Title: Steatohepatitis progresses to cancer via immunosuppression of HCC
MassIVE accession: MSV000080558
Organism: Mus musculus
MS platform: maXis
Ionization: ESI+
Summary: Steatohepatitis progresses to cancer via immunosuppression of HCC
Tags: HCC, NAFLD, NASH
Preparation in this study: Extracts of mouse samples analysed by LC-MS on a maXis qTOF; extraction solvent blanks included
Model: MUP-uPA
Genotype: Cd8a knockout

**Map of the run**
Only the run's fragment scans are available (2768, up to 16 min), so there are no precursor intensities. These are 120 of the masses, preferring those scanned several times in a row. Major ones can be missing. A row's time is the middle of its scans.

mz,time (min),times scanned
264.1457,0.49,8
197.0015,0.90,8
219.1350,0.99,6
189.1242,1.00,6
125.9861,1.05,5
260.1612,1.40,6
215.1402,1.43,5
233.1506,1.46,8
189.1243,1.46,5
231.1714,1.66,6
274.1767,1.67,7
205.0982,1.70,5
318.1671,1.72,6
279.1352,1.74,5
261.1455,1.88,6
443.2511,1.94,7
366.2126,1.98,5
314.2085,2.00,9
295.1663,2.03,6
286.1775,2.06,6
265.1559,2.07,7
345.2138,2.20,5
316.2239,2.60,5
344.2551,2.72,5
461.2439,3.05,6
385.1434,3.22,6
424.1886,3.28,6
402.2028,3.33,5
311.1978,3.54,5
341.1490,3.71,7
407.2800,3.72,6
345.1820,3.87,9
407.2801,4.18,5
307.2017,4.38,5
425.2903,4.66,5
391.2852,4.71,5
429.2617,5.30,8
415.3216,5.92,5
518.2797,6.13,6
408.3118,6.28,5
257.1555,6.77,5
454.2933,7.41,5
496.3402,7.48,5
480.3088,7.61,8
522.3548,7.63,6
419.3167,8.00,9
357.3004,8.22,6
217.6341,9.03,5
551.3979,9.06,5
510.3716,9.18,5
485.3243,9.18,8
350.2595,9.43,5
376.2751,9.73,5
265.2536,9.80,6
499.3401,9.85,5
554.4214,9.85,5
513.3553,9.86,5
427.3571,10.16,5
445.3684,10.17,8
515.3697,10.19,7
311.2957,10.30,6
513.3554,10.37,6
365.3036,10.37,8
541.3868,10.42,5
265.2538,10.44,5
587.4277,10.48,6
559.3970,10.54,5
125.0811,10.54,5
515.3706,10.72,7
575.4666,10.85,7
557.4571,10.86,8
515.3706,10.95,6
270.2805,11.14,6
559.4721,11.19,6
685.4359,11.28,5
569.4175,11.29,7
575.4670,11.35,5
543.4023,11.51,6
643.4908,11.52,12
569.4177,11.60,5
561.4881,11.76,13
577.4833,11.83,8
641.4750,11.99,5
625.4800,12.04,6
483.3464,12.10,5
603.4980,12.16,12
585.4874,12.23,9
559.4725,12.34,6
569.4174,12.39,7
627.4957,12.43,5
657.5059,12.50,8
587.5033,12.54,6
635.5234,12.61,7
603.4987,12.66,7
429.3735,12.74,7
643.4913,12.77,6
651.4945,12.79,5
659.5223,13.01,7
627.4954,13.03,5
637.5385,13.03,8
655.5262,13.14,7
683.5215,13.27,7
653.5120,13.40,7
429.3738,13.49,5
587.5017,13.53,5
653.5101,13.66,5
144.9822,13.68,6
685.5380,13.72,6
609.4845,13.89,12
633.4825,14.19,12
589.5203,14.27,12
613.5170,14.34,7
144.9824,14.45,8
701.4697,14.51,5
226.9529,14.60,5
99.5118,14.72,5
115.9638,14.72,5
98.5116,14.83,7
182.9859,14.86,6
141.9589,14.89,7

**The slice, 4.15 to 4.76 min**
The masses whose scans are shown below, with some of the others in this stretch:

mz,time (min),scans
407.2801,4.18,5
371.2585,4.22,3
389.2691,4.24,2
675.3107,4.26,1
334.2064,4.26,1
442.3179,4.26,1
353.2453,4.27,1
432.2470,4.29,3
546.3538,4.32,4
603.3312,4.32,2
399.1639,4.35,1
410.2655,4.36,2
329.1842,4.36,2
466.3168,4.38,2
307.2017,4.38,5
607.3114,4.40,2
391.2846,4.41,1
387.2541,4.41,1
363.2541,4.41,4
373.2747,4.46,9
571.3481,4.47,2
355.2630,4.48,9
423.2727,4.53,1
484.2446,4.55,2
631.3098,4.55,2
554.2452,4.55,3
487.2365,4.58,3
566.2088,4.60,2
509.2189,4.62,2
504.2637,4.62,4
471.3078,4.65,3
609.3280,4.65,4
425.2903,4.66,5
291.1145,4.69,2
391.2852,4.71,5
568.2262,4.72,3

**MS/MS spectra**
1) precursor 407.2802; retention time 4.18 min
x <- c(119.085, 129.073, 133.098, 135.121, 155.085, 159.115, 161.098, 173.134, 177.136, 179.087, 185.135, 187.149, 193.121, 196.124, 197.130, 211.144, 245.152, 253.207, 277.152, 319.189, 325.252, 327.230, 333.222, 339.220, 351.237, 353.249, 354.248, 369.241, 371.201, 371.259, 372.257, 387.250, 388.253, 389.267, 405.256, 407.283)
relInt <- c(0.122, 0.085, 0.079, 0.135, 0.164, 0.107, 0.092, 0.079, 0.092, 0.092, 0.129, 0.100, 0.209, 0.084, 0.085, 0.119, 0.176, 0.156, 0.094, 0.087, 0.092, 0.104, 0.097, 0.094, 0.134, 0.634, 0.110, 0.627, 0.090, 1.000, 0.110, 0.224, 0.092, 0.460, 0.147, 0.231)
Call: Ion formula C24H39O5+; adduct and structure open. Class: Steroids and steroid derivatives.
Fragment ions: 407.283 precursor | 389.267 C24H37O4+ loss of H2O | 371.259 C24H35O3+ loss of 2 H2O | 353.249 C24H33O2+ loss of 3 H2O | 339.220 C19H31O5+ loss of C5H8 | 327.230 C22H31O2+ | 325.252 C23H33O+ | 319.189 C19H27O4+ loss of C5H12O | 187.149 C14H19+ | 179.087 C14H11+ | 173.134 C13H17+ | 155.085 C12H11+ | 119.085 C9H11+

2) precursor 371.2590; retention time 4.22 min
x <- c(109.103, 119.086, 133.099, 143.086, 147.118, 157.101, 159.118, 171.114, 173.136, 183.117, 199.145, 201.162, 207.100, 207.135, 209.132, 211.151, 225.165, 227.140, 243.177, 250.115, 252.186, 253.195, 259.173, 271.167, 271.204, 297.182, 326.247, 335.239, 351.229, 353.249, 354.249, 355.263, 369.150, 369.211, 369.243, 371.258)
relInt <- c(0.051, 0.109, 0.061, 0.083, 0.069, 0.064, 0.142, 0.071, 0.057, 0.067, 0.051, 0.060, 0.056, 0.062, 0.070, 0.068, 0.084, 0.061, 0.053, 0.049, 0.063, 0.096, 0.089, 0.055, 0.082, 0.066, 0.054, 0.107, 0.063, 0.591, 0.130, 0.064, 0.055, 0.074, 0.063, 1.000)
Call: Ion formula C24H35O3+; adduct and structure open. Class: Steroids and steroid derivatives.
Fragment ions: 371.258 precursor | 353.249 C24H33O2+ loss of H2O | 335.239 C24H31O+ loss of 2 H2O | 271.204 C19H27O+ | 253.195 C19H25+ | 225.165 C17H21+ | 211.151 C16H19+ | 209.132 C16H17+ | 207.100 C12H15O3+ | 183.117 C14H15+ | 159.118 C12H15+ | 157.101 C12H13+ | 147.118 C11H15+ | 143.086 C11H11+ | 119.086 C9H11+

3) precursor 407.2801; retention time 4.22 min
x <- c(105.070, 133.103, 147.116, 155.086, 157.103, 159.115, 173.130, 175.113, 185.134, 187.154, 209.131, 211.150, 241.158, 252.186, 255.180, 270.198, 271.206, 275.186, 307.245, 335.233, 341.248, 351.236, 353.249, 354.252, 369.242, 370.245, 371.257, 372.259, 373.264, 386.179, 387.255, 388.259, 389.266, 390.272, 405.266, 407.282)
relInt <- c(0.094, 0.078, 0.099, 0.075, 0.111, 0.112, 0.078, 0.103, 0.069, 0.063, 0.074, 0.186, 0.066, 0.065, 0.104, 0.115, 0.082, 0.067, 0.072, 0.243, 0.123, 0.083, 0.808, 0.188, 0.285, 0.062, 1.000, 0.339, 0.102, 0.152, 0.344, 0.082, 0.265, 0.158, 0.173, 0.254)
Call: Ion formula C24H39O5+; adduct and structure open. Class: Steroids and steroid derivatives.
Fragment ions: 407.282 precursor | 389.266 C24H37O4+ loss of H2O | 371.257 C24H35O3+ loss of 2 H2O | 353.249 C24H33O2+ loss of 3 H2O | 341.248 C23H33O2+ | 307.245 C23H31+ | 275.186 C14H27O5+ | 271.206 C19H27O+ | 211.150 C16H19+ | 209.131 C16H17+ | 185.134 C14H17+ | 175.113 C12H15O+ | 157.103 C12H13+ | 155.086 C12H11+ | 147.116 C11H15+ | 133.103 C10H13+ | 105.070 C8H9+

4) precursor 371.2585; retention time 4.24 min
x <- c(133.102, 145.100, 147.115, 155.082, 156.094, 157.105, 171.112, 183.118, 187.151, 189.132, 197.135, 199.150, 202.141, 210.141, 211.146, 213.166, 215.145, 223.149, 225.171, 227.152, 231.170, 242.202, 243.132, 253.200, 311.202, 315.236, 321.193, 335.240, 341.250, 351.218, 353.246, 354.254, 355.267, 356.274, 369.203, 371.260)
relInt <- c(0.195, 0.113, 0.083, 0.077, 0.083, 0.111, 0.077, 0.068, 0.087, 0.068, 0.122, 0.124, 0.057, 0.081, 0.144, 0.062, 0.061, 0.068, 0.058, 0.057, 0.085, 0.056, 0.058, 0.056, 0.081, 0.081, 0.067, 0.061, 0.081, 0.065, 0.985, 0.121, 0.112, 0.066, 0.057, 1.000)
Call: Ion formula C24H35O3+; adduct and structure open. May be an in-source fragment.
Fragment ions: 371.260 precursor | 353.246 C24H33O2+ loss of H2O | 341.250 C23H33O2+ loss of CH2O | 335.240 C24H31O+ loss of 2 H2O | 311.202 C21H27O2+ loss of C3H8O | 223.149 C17H19+ | 215.145 C15H19O+ | 183.118 C14H15+ | 133.102 C10H13+

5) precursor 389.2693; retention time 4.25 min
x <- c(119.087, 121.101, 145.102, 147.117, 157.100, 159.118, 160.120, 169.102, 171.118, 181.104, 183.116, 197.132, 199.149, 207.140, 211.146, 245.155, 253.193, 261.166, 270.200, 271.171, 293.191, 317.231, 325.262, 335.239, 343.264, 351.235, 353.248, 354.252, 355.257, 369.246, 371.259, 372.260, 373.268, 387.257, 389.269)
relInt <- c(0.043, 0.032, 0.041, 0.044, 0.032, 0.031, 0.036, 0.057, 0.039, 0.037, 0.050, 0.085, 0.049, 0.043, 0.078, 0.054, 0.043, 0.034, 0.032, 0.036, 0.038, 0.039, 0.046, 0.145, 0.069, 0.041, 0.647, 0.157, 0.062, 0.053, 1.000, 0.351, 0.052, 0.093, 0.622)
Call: Ion formula C24H37O4+; adduct and structure open. Class: Steroids and steroid derivatives.
Fragment ions: 389.269 precursor | 371.259 C24H35O3+ loss of H2O | 353.248 C24H33O2+ loss of 2 H2O | 343.264 C23H35O2+ loss of CH2O2 | 335.239 C24H31O+ loss of 3 H2O | 245.155 C16H21O2+ | 207.140 C13H19O2+ | 199.149 C15H19+ | 197.132 C15H17+ | 183.116 C14H15+ | 169.102 C13H13+ | 147.117 C11H15+ | 145.102 C11H13+ | 119.087 C9H11+

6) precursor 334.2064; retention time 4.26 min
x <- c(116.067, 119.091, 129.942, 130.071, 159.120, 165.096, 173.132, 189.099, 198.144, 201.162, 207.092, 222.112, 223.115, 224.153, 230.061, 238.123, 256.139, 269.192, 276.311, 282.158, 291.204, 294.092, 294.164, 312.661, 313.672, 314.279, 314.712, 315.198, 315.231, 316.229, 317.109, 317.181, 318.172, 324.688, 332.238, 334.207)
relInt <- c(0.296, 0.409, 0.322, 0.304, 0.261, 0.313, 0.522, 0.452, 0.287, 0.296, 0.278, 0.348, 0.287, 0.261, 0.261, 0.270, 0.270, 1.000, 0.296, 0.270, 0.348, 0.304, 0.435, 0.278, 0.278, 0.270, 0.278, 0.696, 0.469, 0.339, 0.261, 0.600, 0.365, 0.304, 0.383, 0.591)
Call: Losses from the precursor: NH3 to 317.181.

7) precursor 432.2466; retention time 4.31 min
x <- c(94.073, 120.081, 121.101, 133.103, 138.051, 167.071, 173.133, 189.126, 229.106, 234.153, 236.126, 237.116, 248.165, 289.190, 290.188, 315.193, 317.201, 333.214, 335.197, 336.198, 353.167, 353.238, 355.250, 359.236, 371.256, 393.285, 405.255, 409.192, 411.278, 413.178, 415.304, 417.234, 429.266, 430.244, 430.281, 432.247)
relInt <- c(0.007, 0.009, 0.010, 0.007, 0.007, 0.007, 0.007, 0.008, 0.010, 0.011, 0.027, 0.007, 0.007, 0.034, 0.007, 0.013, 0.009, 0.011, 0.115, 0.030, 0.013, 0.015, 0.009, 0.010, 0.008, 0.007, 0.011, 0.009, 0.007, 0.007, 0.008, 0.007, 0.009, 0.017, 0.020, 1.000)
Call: C21H35N3NaO5+; most likely C21H35N3O5 as [M+Na]+. No structure assigned. Class: Carboxylic acids and derivatives. This ion alone may not settle the call.
Fragment ions: 432.247 precursor | 359.236 C21H31N2O3+ | 355.250 C20H35O5+ loss of CN3Na | 333.214 C17H30N2NaO3+ loss of C4H5NO2 | 248.165 C15H22NO2+ | 189.126 C11H18NaO+ | 173.133 C13H17+ | 167.071 C9H11O3+ | 121.101 C9H13+ | 120.081 C8H10N+

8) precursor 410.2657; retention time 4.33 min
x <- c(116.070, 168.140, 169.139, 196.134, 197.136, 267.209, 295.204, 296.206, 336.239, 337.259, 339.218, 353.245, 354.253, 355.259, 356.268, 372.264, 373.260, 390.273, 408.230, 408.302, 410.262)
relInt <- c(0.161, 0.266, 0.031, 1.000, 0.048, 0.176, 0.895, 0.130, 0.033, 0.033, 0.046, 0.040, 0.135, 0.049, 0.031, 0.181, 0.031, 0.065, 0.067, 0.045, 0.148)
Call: Appears at about the same time as scan 7, and the two masses fit one molecule, C21H35N3O5, as [M+Na]+ there and [M+H]+ here. So this ion is probably C21H36N3O5+.
Fragment ions: 410.262 precursor | 339.218 C19H31O5+ loss of C2H5N3 | 295.204 C16H27N2O3+ | 196.134 C11H18NO2+ | 168.140 C10H18NO+ | 116.070 C5H10NO2+

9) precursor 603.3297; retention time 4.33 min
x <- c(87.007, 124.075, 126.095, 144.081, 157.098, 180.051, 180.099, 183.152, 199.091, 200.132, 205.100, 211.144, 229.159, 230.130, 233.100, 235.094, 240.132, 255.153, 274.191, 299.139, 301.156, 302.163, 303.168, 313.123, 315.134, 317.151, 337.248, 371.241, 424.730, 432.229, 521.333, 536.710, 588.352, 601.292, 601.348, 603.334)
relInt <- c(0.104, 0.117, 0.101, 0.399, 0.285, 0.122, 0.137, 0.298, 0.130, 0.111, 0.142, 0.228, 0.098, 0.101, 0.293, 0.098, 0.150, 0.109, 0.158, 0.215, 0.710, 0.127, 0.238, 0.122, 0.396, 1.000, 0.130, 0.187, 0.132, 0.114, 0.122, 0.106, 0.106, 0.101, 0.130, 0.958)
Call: Low-mass fragments fit 144.081 C10H10N+, 87.007 C3H3O3+.

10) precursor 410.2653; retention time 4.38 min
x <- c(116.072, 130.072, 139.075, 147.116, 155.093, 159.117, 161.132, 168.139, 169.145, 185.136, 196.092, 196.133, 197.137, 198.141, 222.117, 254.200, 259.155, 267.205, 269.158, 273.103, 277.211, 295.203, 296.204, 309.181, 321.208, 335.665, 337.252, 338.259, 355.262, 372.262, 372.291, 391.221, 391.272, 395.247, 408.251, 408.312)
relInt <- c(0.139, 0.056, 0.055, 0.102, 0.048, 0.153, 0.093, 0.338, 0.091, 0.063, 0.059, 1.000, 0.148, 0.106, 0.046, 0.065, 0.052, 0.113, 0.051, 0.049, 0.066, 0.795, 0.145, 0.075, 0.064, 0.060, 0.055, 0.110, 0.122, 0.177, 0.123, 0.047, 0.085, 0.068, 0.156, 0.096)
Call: Elutes with scan 7, and the two masses fit one molecule, C21H35N3O5, as [M+Na]+ there and [M+H]+ here. The ion is then C21H36N3O5+.
Fragment ions: 355.262 C19H35N2O4+ loss of C2HNO | 337.252 C19H33N2O3+ loss of C2H3NO2 | 321.208 C19H29O4+ loss of C2H7N3O | 309.181 C16H25N2O4+ | 295.203 C16H27N2O3+ | 277.211 C13H29N2O4+ | 259.155 C13H23O5+ | 196.133 C11H18NO2+ | 196.092 C5H14N3O5+ | 168.139 C10H18NO+ | 161.132 C12H17+ | 159.117 C12H15+ | 147.116 C11H15+ | 139.075 C8H11O2+ | 116.072 C5H10NO2+

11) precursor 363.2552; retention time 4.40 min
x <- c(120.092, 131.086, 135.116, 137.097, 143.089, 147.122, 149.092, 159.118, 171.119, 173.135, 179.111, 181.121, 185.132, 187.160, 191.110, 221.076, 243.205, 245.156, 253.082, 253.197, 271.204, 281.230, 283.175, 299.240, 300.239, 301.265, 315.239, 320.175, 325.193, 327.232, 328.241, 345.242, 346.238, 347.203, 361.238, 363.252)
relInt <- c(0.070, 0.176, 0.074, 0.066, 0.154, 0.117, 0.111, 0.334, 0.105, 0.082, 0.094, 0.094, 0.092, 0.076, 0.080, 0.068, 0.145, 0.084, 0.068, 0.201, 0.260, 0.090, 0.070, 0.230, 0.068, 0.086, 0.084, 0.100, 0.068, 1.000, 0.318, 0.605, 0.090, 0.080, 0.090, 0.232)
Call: Ion formula C22H35O4+; adduct and structure open. Class: Steroids and steroid derivatives.
Fragment ions: 363.252 precursor | 345.242 C22H33O3+ loss of H2O | 327.232 C22H31O2+ loss of 2 H2O | 299.240 C21H31O+ loss of CH2O2 + H2O | 253.197 C19H25+ | 245.156 C16H21O2+ | 185.132 C14H17+ | 181.121 C11H17O2+ | 171.119 C13H15+ | 159.118 C12H15+ | 137.097 C9H13O+ | 135.116 C10H15+ | 131.086 C10H11+

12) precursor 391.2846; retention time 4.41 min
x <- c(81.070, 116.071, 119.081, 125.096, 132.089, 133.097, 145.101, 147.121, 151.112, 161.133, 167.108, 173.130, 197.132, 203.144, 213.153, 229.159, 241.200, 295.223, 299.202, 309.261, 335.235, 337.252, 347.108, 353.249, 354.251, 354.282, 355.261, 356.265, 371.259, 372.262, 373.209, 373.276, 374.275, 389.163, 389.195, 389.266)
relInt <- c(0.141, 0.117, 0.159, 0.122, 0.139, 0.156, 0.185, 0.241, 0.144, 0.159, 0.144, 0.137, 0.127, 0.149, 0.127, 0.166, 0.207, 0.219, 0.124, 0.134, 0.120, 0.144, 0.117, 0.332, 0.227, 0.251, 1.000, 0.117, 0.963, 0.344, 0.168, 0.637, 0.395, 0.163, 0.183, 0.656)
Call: Ion formula C24H39O4+; adduct and structure open. This scan alone may not settle the call.

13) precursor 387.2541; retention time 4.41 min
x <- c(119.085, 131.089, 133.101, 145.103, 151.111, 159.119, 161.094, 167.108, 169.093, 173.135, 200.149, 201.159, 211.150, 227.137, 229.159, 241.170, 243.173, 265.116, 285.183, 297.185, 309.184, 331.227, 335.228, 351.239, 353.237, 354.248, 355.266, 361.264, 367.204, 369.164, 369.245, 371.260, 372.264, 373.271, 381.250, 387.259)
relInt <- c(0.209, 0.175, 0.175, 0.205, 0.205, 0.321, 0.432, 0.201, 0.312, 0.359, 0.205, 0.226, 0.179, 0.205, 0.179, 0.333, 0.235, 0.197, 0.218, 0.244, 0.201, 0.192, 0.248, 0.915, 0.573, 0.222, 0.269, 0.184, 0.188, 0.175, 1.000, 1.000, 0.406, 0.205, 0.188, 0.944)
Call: Losses from the precursor: H2O to 369.245. Low-mass fragments fit 145.103 C11H13+, 133.101 C10H13+.

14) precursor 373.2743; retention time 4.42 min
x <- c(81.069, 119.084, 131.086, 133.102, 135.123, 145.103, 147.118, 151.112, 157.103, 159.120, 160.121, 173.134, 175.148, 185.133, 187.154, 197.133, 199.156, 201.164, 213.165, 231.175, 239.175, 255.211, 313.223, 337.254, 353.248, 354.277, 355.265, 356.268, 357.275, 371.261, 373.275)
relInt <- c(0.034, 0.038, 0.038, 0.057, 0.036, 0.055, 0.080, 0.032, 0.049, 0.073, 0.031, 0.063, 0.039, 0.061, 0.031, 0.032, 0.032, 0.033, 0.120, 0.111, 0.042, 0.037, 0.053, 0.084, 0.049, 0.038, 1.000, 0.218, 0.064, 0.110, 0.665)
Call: Ion formula C24H37O3+; adduct and structure open. Class: Steroids and steroid derivatives.
Fragment ions: 373.275 precursor | 355.265 C24H35O2+ loss of H2O | 337.254 C24H33O+ loss of 2 H2O | 231.175 C16H23O+ | 213.165 C16H21+ | 185.133 C14H17+ | 173.134 C13H17+ | 157.103 C12H13+ | 147.118 C11H15+ | 145.103 C11H13+ | 133.102 C10H13+

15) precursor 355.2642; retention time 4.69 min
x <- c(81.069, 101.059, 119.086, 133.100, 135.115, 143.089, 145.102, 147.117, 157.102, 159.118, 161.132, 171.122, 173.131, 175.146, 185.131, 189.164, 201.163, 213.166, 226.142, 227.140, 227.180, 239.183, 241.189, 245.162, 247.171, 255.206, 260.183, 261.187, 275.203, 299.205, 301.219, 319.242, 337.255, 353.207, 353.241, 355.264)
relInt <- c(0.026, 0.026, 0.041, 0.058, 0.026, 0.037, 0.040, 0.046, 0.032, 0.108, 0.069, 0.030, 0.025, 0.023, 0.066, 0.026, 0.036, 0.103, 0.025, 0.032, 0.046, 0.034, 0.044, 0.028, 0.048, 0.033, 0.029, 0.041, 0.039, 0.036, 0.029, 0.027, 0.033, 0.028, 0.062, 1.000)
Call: Ion formula C24H35O2+; adduct and structure open.
Fragment ions: 355.264 precursor | 337.255 C24H33O+ loss of H2O | 319.242 C24H31+ loss of 2 H2O | 301.219 C20H29O2+ loss of C4H6 | 275.203 C18H27O2+ loss of C6H8 | 261.187 C17H25O2+ loss of C7H10 | 247.171 C16H23O2+ | 227.180 C17H23+ | 213.166 C16H21+ | 201.163 C15H21+ | 189.164 C14H21+ | 161.132 C12H17+ | 159.118 C12H15+ | 157.102 C12H13+ | 147.117 C11H15+ | 145.102 C11H13+ | 133.100 C10H13+ | 119.086 C9H11+ | 101.059 C5H9O2+ | 81.069 C6H9+

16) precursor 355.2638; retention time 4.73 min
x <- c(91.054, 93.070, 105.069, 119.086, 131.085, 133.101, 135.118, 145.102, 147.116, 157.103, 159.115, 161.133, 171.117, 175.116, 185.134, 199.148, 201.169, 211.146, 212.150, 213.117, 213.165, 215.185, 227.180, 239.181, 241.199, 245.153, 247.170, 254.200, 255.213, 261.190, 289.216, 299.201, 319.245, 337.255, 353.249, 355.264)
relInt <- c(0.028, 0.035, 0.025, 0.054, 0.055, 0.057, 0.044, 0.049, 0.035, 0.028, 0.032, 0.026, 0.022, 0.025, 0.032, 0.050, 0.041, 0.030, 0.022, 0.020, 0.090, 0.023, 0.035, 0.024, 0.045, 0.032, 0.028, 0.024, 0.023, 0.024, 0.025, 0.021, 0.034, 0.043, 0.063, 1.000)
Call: Ion formula C24H35O2+; adduct and structure open.
Fragment ions: 355.264 precursor | 337.255 C24H33O+ loss of H2O | 319.245 C24H31+ loss of 2 H2O | 299.201 C20H27O2+ loss of C4H8 | 289.216 C19H29O2+ loss of C5H6 | 255.213 C19H27+ | 247.170 C16H23O2+ | 245.153 C16H21O2+ | 239.181 C18H23+ | 227.180 C17H23+ | 213.165 C16H21+ | 199.148 C15H19+ | 185.134 C14H17+ | 171.117 C13H15+ | 161.133 C12H17+ | 157.103 C12H13+ | 147.116 C11H15+ | 145.102 C11H13+ | 135.118 C10H15+ | 133.101 C10H13+ | 131.085 C10H11+ | 119.086 C9H11+ | 105.069 C8H9+ | 93.070 C7H9+ | 91.054 C7H7+

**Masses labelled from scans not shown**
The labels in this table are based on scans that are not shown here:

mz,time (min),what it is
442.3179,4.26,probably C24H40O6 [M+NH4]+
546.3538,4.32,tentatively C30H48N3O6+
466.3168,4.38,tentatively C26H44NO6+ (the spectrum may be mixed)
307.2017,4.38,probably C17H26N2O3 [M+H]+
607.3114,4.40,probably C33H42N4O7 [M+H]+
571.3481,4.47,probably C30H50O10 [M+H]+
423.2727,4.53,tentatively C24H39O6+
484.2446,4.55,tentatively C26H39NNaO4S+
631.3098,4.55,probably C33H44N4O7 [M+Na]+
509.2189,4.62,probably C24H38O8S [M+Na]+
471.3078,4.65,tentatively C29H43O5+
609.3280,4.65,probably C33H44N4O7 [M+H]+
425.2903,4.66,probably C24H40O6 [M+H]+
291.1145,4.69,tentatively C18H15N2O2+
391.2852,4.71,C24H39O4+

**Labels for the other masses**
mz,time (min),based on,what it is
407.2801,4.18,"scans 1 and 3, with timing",probably [M+H-H2O]+ of the molecule that gives 442.3179 (C24H40O6)
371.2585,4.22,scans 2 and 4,C24H35O3+
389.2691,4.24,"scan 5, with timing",probably [M+H-2H2O]+ of the molecule that gives 442.3179 (C24H40O6)
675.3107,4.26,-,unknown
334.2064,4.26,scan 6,unknown
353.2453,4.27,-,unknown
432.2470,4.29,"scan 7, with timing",probably [M+Na]+ of the molecule that gives 410.2655 (C21H35N3O5)
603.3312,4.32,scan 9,unknown
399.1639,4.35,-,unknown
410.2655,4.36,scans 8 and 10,probably C21H35N3O5 [M+H]+
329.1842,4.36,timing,probably [M+Na]+ of the molecule that gives 307.2017 (C17H26N2O3)
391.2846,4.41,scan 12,probably C24H39O4+
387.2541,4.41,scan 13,unknown
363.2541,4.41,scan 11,C22H35O4+
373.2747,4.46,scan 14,C24H37O3+
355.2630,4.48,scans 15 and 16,C24H35O2+
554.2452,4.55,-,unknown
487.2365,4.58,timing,probably [M+H]+ of the molecule that gives 509.2189 (C24H38O8S)
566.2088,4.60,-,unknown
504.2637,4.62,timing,probably [M+NH4]+ of the molecule that gives 509.2189 (C24H38O8S)
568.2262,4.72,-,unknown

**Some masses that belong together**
- At 4.26 min, 3 masses probably come from one molecule, C24H40O6: 442.3179 [M+NH4]+, 407.2801 [M+H-H2O]+ and 389.2691 [M+H-2H2O]+.
- At 4.36 min, 2 masses probably come from one molecule, C21H35N3O5: 410.2655 [M+H]+ and 432.2470 [M+Na]+.
- At 4.38 min, 2 masses probably come from one molecule, C17H26N2O3: 307.2017 [M+H]+ and 329.1842 [M+Na]+.
- At 4.62 min, 3 masses probably come from one molecule, C24H38O8S: 509.2189 [M+Na]+, 487.2365 [M+H]+ and 504.2637 [M+NH4]+.